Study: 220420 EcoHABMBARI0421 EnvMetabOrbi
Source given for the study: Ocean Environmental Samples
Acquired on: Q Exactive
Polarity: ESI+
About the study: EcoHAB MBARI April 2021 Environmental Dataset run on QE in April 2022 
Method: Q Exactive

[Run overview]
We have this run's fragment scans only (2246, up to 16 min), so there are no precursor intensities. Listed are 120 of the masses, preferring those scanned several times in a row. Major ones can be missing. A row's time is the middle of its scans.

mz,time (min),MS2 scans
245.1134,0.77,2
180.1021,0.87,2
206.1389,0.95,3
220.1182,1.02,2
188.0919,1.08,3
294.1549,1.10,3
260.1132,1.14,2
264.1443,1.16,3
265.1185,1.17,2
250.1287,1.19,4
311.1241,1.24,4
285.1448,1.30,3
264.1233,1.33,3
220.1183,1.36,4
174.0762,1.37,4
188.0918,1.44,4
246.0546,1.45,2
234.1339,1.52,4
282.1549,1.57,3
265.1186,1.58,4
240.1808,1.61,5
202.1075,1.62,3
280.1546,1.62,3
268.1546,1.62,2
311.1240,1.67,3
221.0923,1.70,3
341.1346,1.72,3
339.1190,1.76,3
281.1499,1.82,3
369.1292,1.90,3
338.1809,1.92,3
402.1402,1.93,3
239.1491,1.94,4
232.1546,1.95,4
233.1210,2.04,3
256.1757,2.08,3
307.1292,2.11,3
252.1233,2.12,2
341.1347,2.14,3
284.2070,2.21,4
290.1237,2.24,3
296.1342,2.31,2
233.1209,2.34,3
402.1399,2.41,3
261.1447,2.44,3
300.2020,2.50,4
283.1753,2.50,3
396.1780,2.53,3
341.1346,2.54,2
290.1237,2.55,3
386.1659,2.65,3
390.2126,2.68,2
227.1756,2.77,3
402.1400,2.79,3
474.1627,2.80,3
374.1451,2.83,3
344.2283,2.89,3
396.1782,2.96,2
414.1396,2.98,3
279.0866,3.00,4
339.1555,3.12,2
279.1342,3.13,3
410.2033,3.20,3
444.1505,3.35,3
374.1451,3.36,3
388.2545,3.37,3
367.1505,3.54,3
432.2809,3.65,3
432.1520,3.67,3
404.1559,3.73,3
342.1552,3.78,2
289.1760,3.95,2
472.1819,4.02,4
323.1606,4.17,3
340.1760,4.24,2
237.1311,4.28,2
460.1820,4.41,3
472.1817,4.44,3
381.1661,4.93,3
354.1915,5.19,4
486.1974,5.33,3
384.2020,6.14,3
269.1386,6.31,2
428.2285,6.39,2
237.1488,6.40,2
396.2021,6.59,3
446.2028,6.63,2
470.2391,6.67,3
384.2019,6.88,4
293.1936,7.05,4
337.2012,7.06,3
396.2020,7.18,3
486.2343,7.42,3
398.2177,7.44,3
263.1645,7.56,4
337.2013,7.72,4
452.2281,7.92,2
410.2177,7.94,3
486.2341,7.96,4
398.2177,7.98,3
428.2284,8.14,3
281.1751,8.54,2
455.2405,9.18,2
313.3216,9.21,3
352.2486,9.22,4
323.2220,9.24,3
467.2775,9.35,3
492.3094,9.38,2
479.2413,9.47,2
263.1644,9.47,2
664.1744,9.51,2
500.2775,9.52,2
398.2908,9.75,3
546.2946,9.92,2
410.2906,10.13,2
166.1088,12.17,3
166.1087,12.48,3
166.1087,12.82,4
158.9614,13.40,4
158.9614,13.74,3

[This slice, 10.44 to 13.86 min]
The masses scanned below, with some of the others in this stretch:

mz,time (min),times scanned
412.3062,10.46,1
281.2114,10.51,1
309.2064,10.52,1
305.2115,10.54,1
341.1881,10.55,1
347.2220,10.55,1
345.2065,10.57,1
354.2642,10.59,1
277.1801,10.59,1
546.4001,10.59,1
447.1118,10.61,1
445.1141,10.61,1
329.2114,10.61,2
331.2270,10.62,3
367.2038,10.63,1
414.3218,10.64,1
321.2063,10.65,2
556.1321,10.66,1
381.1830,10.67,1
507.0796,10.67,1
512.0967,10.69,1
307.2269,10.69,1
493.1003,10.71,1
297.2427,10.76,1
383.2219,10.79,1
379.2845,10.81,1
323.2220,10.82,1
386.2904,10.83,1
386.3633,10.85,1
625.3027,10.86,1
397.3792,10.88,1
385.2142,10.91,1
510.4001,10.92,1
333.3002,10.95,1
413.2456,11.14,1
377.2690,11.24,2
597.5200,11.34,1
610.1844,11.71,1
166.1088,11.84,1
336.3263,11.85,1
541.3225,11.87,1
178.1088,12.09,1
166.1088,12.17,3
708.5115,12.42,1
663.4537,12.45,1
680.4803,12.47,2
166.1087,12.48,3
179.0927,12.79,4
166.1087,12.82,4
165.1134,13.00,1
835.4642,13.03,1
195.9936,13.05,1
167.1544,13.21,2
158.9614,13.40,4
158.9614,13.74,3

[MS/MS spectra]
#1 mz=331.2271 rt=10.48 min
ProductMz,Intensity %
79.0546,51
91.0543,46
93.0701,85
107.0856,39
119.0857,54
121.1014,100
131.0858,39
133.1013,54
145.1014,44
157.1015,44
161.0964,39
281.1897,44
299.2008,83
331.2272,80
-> The ion is C21H31O3+.
Annotated peaks: m/z 331.2272 C21H31O3+ (precursor) | m/z 299.2008 C20H27O2+ loss of CH4O | m/z 281.1897 C20H25O+ | m/z 161.0964 C11H13O+ loss of C10H18O2 | m/z 157.1015 C12H13+ loss of C9H18O3 | m/z 145.1014 C11H13+ loss of C10H18O3 | m/z 133.1013 C10H13+ loss of C11H18O3 | m/z 131.0858 C10H11+ | m/z 121.1014 C9H13+ | m/z 119.0857 C9H11+ | m/z 107.0856 C8H11+ | m/z 93.0701 C7H9+ | m/z 91.0543 C7H7+ | m/z 79.0546 C6H7+

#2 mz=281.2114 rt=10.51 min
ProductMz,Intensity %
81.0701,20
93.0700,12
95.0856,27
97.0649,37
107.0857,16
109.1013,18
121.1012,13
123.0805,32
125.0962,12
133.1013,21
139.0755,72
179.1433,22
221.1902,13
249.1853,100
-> The ion is C17H29O3+. Class: Fatty Acyls.
Annotated peaks: m/z 249.1853 C16H25O2+ loss of CH4O | m/z 221.1902 C15H25O+ loss of C2H4O2 | m/z 179.1433 C12H19O+ loss of C5H10O2 | m/z 139.0755 C8H11O2+ loss of C9H18O | m/z 133.1013 C10H13+ loss of C7H16O3 | m/z 125.0962 C8H13O+ loss of C9H16O2 | m/z 123.0805 C8H11O+ loss of C9H18O2 | m/z 121.1012 C9H13+ loss of C8H16O3 | m/z 109.1013 C8H13+ loss of C9H16O3 | m/z 107.0857 C8H11+ loss of C9H18O3 | m/z 97.0649 C6H9O+ loss of C11H20O2 | m/z 95.0856 C7H11+ loss of C10H18O3 | m/z 93.0700 C7H9+ loss of C10H20O3 | m/z 81.0701 C6H9+

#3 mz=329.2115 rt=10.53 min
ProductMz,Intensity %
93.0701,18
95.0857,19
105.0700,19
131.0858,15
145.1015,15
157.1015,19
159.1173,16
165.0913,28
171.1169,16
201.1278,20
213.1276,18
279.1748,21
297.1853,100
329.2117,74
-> The ion is C21H29O3+.
Annotated peaks: m/z 329.2117 C21H29O3+ (precursor) | m/z 297.1853 C20H25O2+ loss of CH4O | m/z 279.1748 C20H23O+ | m/z 213.1276 C15H17O+ loss of C6H12O2 | m/z 201.1278 C14H17O+ loss of C7H12O2 | m/z 171.1169 C13H15+ loss of C8H14O3 | m/z 165.0913 C10H13O2+ loss of C11H16O | m/z 159.1173 C12H15+ loss of C9H14O3 | m/z 157.1015 C12H13+ loss of C9H16O3 | m/z 145.1015 C11H13+ loss of C10H16O3 | m/z 131.0858 C10H11+ loss of C11H18O3 | m/z 105.0700 C8H9+ | m/z 95.0857 C7H11+ | m/z 93.0701 C7H9+

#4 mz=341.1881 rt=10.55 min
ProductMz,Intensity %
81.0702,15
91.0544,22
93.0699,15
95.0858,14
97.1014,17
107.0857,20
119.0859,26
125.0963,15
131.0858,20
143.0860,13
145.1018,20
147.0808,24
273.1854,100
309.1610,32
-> Mass differences fit CH4O to 309.1610. Tentative formulas, best first: C18H30O4P+ 0.80. Top candidate: [M+H]+ of C18H29O4P. Assuming C18H30O4P+: assigned ions: 309.1610 C17H26O3P+, 147.0808 C10H11O+, 145.1018 C11H13+, 143.0860 C11H11+, 131.0858 C10H11+, 125.0963 C8H13O+, 119.0859 C9H11+, 107.0857 C8H11+, 97.1014 C7H13+, 95.0858 C7H11+, 93.0699 C7H9+, 91.0544 C7H7+, 81.0702 C6H9+.

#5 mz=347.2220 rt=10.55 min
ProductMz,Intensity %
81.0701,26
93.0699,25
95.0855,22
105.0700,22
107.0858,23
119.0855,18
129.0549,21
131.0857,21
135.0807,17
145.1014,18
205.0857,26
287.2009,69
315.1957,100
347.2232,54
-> C21H31O4+; most likely C21H30O4 as [M+H]+. No structure assigned.
Annotated peaks: m/z 347.2232 C21H31O4+ (precursor) | m/z 315.1957 C20H27O3+ loss of CH4O | m/z 287.2009 C19H27O2+ loss of C2H4O2 | m/z 205.0857 C12H13O3+ loss of C9H18O | m/z 145.1014 C11H13+ | m/z 135.0807 C9H11O+ | m/z 131.0857 C10H11+ | m/z 129.0549 C6H9O3+ | m/z 119.0855 C9H11+ | m/z 107.0858 C8H11+ | m/z 105.0700 C8H9+ | m/z 95.0855 C7H11+ | m/z 93.0699 C7H9+ | m/z 81.0701 C6H9+

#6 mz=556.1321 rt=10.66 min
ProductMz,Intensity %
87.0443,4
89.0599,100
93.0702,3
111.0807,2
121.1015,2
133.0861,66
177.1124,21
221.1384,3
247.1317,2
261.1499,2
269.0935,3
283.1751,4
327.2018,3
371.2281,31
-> Small ions: 133.0861 C6H13O3+, 89.0599 C4H9O2+. Often a marker: 133.0861 (polyethylene glycol unit), 89.0599 (polyethylene glycol unit); isomers are possible.

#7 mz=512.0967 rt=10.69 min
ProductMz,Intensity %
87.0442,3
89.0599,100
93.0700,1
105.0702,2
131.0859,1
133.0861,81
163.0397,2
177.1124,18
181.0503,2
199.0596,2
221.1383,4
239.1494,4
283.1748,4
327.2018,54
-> Small ions: 133.0861 C6H13O3+, 89.0599 C4H9O2+. Often a marker: 133.0861 (polyethylene glycol unit), 89.0599 (polyethylene glycol unit); isomers are possible.

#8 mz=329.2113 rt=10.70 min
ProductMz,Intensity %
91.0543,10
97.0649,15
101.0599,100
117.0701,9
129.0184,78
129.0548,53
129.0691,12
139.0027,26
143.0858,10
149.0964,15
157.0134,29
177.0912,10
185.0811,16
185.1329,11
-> A weak lead: FA 20:7;O methyl ester, C21H28O3, [M+H]+.
Annotated peaks: m/z 185.1329 C14H17+ loss of C7H12O3 | m/z 177.0912 C11H13O2+ loss of C10H16O | m/z 149.0964 C10H13O+ loss of C11H16O2 | m/z 143.0858 C11H11+ loss of C10H18O3 | m/z 129.0691 C10H9+ | m/z 129.0548 C6H9O3+ | m/z 117.0701 C9H9+ | m/z 101.0599 C5H9O2+ | m/z 97.0649 C6H9O+ | m/z 91.0543 C7H7+

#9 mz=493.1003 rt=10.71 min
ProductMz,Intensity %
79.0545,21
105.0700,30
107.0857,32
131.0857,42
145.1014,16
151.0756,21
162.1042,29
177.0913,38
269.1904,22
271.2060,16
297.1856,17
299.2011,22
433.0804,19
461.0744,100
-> Mass differences fit CH4O to 461.0744, C2H4O2 to 433.0804. Small ions: 151.0756 C9H11O2+, 145.1014 C11H13+, 131.0857 C10H11+, 107.0857 C8H11+, 105.0700 C8H9+, 79.0545 C6H7+. Tentative formulas, best first: C22H27BrClN4O2+ 0.25.

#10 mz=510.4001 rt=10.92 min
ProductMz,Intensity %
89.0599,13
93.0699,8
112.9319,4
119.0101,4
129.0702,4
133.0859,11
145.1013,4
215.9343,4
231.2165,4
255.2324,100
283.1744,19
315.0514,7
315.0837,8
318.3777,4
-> [M+NH4]+ of C26H52O8; a weak lead is CCCCCCCCCCCCCC(=O)OCCOCCOCCOCCOCCOCCO or something close to it. Class: Fatty Acyls.
Annotated peaks: m/z 255.2324 C16H31O2+ | m/z 145.1013 C11H13+ | m/z 133.0859 C6H13O3+ | m/z 93.0699 C7H9+ | m/z 89.0599 C4H9O2+

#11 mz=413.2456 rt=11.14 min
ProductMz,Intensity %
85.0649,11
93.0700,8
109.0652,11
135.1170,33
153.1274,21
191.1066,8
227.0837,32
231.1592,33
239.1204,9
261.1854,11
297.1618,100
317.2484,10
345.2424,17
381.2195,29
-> Mass differences fit CH4O to 381.2195. Small ions: 153.1274 C10H17O+, 135.1170 C10H15+, 109.0652 C7H9O+, 93.0700 C7H9+, 85.0649 C5H9O+. Tentative formulas, best first: C22H38O5P+ 0.42.

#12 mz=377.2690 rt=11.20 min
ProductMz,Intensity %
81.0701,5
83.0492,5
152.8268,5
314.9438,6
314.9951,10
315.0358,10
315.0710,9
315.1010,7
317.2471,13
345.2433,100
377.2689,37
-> Tentative composition C23H37O4+.
Ranked candidates for C23H36O4 [M+H]+: 8% COC(=O)C1(C)CC(CC=C(C)C)C(C)(C)C(CC=C(C)C)(C(C)=O)C1=O | 3% methyl 3-(14-methoxy-14-oxotetradecyl)benzoate, COC(=O)CCCCCCCCCCCCCc1cccc(C(=O)OC)c1 | 89% other
Annotated peaks: m/z 377.2689 C23H37O4+ (precursor) | m/z 345.2433 C22H33O3+ loss of CH4O | m/z 317.2471 C21H33O2+ loss of C2H4O2 | m/z 83.0492 C5H7O+ | m/z 81.0701 C6H9+

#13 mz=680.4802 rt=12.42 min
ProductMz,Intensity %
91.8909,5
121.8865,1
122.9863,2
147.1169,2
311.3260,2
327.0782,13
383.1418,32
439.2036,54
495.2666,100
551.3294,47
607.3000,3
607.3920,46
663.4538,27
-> [M+NH4]+ of C42H63O4P, probably Tris(2,4-di-tert-butylphenyl)phosphate, CC(C)(C)c1ccc(OP(=O)(Oc2ccc(C(C)(C)C)cc2C(C)(C)C)Oc2ccc(C(C)(C)C)cc2C(C)(C)C)c(C(C)(C)C)c1. Class: Organic phosphoric acids and derivatives.
Ranked candidates for C42H63O4P [M+NH4]+: 84% Tris(2,4-di-tert-butylphenyl)phosphate, CC(C)(C)c1ccc(OP(=O)(Oc2ccc(C(C)(C)C)cc2C(C)(C)C)Oc2ccc(C(C)(C)C)cc2C(C)(C)C)c(C(C)(C)C)c1 | 16% other
Annotated peaks: m/z 663.4538 C42H64O4P+ loss of NH3 | m/z 607.3920 C38H56O4P+ loss of C4H11N | m/z 551.3294 C34H48O4P+ loss of C8H19N | m/z 495.2666 C30H40O4P+ loss of C12H27N | m/z 439.2036 C26H32O4P+ | m/z 383.1418 C22H24O4P+ | m/z 327.0782 C18H16O4P+

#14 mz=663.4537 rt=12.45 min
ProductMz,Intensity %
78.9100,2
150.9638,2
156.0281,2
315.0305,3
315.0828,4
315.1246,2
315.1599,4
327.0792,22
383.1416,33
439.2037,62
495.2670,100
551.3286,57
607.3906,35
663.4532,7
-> Appears at about the same time as scan 13, and together they fit one molecule, C42H63O4P, as [M+NH4]+ there and [M+H]+ here. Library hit: Tris(2,4-di-tert-butylphenyl)phosphate; C42H63O4P; [M+H]+; CC(C)(C)c1ccc(OP(=O)(Oc2ccc(C(C)(C)C)cc2C(C)(C)C)Oc2ccc(C(C)(C)C)cc2C(C)(C)C)c(C(C)(C)C)c1. Compound class: Organic acids and derivatives > Organic phosphoric acids and derivatives.
Annotated peaks: m/z 663.4532 C42H64O4P+ (precursor) | m/z 607.3906 C38H56O4P+ loss of C4H8 | m/z 551.3286 C34H48O4P+ loss of C8H16 | m/z 495.2670 C30H40O4P+ loss of C12H24 | m/z 439.2037 C26H32O4P+ | m/z 383.1416 C22H24O4P+

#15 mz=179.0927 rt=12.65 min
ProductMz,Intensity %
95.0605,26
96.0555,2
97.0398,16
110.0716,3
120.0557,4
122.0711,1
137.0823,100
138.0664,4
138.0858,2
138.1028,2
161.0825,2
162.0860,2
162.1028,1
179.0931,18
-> C8H11N4O+; most likely C8H10N4O as [M+H]+. No structure assigned.
Annotated peaks: m/z 179.0931 C8H11N4O+ (precursor) | m/z 137.0823 C6H9N4+ loss of C2H2O | m/z 120.0557 C6H6N3+ loss of C2H5NO | m/z 97.0398 C4H5N2O+ loss of C4H6N2 | m/z 95.0605 C5H7N2+ loss of C3H4N2O

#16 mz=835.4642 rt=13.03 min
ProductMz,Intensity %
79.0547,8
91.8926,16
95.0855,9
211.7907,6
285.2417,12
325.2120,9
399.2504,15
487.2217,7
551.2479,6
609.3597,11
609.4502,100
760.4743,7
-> Small ions: 95.0855 C7H11+, 79.0547 C6H7+.

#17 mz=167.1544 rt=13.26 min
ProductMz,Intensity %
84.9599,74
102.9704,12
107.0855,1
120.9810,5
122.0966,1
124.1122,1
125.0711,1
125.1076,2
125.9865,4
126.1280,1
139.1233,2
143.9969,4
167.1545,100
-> Tentative composition C10H19N2+. The call may need more than this one scan.

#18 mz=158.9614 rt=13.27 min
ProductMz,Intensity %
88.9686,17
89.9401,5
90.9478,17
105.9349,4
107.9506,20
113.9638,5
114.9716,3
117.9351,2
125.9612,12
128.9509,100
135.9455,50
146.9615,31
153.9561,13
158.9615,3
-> Reads as salt cluster ion.

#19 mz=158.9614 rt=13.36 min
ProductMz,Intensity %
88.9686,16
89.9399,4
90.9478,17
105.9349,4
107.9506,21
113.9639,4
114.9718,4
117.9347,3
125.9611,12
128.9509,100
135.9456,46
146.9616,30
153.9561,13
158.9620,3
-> Reads as salt cluster ion.

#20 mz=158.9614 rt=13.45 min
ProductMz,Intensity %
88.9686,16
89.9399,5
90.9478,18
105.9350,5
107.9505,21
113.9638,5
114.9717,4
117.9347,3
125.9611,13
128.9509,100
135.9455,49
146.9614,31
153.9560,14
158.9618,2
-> Reads as salt cluster ion.

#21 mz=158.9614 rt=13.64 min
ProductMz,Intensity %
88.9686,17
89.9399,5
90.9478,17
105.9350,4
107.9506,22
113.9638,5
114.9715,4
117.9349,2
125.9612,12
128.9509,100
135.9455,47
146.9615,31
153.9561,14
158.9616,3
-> Reads as salt cluster ion.

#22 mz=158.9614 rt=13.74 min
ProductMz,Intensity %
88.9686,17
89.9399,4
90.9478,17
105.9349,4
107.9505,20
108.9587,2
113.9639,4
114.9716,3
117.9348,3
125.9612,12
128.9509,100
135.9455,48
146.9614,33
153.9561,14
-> Reads as salt cluster ion.

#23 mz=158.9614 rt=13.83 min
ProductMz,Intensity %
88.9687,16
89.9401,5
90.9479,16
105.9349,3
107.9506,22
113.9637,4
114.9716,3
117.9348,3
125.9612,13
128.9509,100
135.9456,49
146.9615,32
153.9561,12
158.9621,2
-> Reads as salt cluster ion.

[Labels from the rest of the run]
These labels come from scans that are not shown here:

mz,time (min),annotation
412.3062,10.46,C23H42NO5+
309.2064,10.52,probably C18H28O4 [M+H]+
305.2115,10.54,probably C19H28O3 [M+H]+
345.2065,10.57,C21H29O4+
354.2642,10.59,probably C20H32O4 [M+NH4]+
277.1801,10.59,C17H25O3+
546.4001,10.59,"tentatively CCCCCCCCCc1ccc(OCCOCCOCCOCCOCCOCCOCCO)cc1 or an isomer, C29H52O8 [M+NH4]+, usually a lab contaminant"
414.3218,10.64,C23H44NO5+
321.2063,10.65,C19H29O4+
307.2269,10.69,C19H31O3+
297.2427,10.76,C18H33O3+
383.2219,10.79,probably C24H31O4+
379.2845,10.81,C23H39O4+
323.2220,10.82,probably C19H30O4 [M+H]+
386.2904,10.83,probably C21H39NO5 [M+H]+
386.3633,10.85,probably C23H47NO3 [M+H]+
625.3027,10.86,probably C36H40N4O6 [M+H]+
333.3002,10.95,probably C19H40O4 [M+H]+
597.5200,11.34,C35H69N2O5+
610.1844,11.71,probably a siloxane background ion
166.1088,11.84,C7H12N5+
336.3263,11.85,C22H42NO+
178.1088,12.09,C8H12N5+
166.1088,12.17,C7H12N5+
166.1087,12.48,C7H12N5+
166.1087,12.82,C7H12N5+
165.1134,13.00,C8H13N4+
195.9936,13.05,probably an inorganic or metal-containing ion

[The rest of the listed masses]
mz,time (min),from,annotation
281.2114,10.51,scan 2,C17H29O3+
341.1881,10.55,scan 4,unknown
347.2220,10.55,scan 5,probably C21H30O4 [M+H]+
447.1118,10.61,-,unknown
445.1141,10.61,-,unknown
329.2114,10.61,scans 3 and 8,"tentatively FA 20:7;O methyl ester, C21H28O3 [M+H]+"
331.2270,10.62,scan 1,C21H31O3+
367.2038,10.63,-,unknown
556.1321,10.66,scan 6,unknown
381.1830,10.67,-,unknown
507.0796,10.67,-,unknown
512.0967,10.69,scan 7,unknown
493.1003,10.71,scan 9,unknown
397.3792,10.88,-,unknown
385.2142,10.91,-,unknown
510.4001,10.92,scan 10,"tentatively CCCCCCCCCCCCCC(=O)OCCOCCOCCOCCOCCOCCO or an isomer, C26H52O8 [M+NH4]+, usually a lab contaminant"
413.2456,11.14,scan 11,unknown
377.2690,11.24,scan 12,tentatively C23H37O4+
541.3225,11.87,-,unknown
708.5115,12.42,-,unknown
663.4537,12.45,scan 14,"putatively Tris(2,4-di-tert-butylphenyl)phosphate, C42H63O4P [M+H]+, usually a lab contaminant"
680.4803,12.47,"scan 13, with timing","probably [M+NH4]+ of the molecule that gives 663.4537 (putatively Tris(2,4-di-tert-butylphenyl)phosphate), usually a lab contaminant"
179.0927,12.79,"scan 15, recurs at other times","probably C8H10N4O [M+H]+ (perhaps background, or a peak's tail)"
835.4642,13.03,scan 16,unknown
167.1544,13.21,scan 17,tentatively C10H19N2+
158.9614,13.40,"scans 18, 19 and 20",probably a salt cluster ion
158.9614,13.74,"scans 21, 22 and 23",probably a salt cluster ion

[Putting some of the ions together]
- At 12.45 min, 2 masses probably come from one molecule, putatively Tris(2,4-di-tert-butylphenyl)phosphate (C42H63O4P), usually a lab contaminant: 663.4537 [M+H]+ and 680.4803 [M+NH4]+.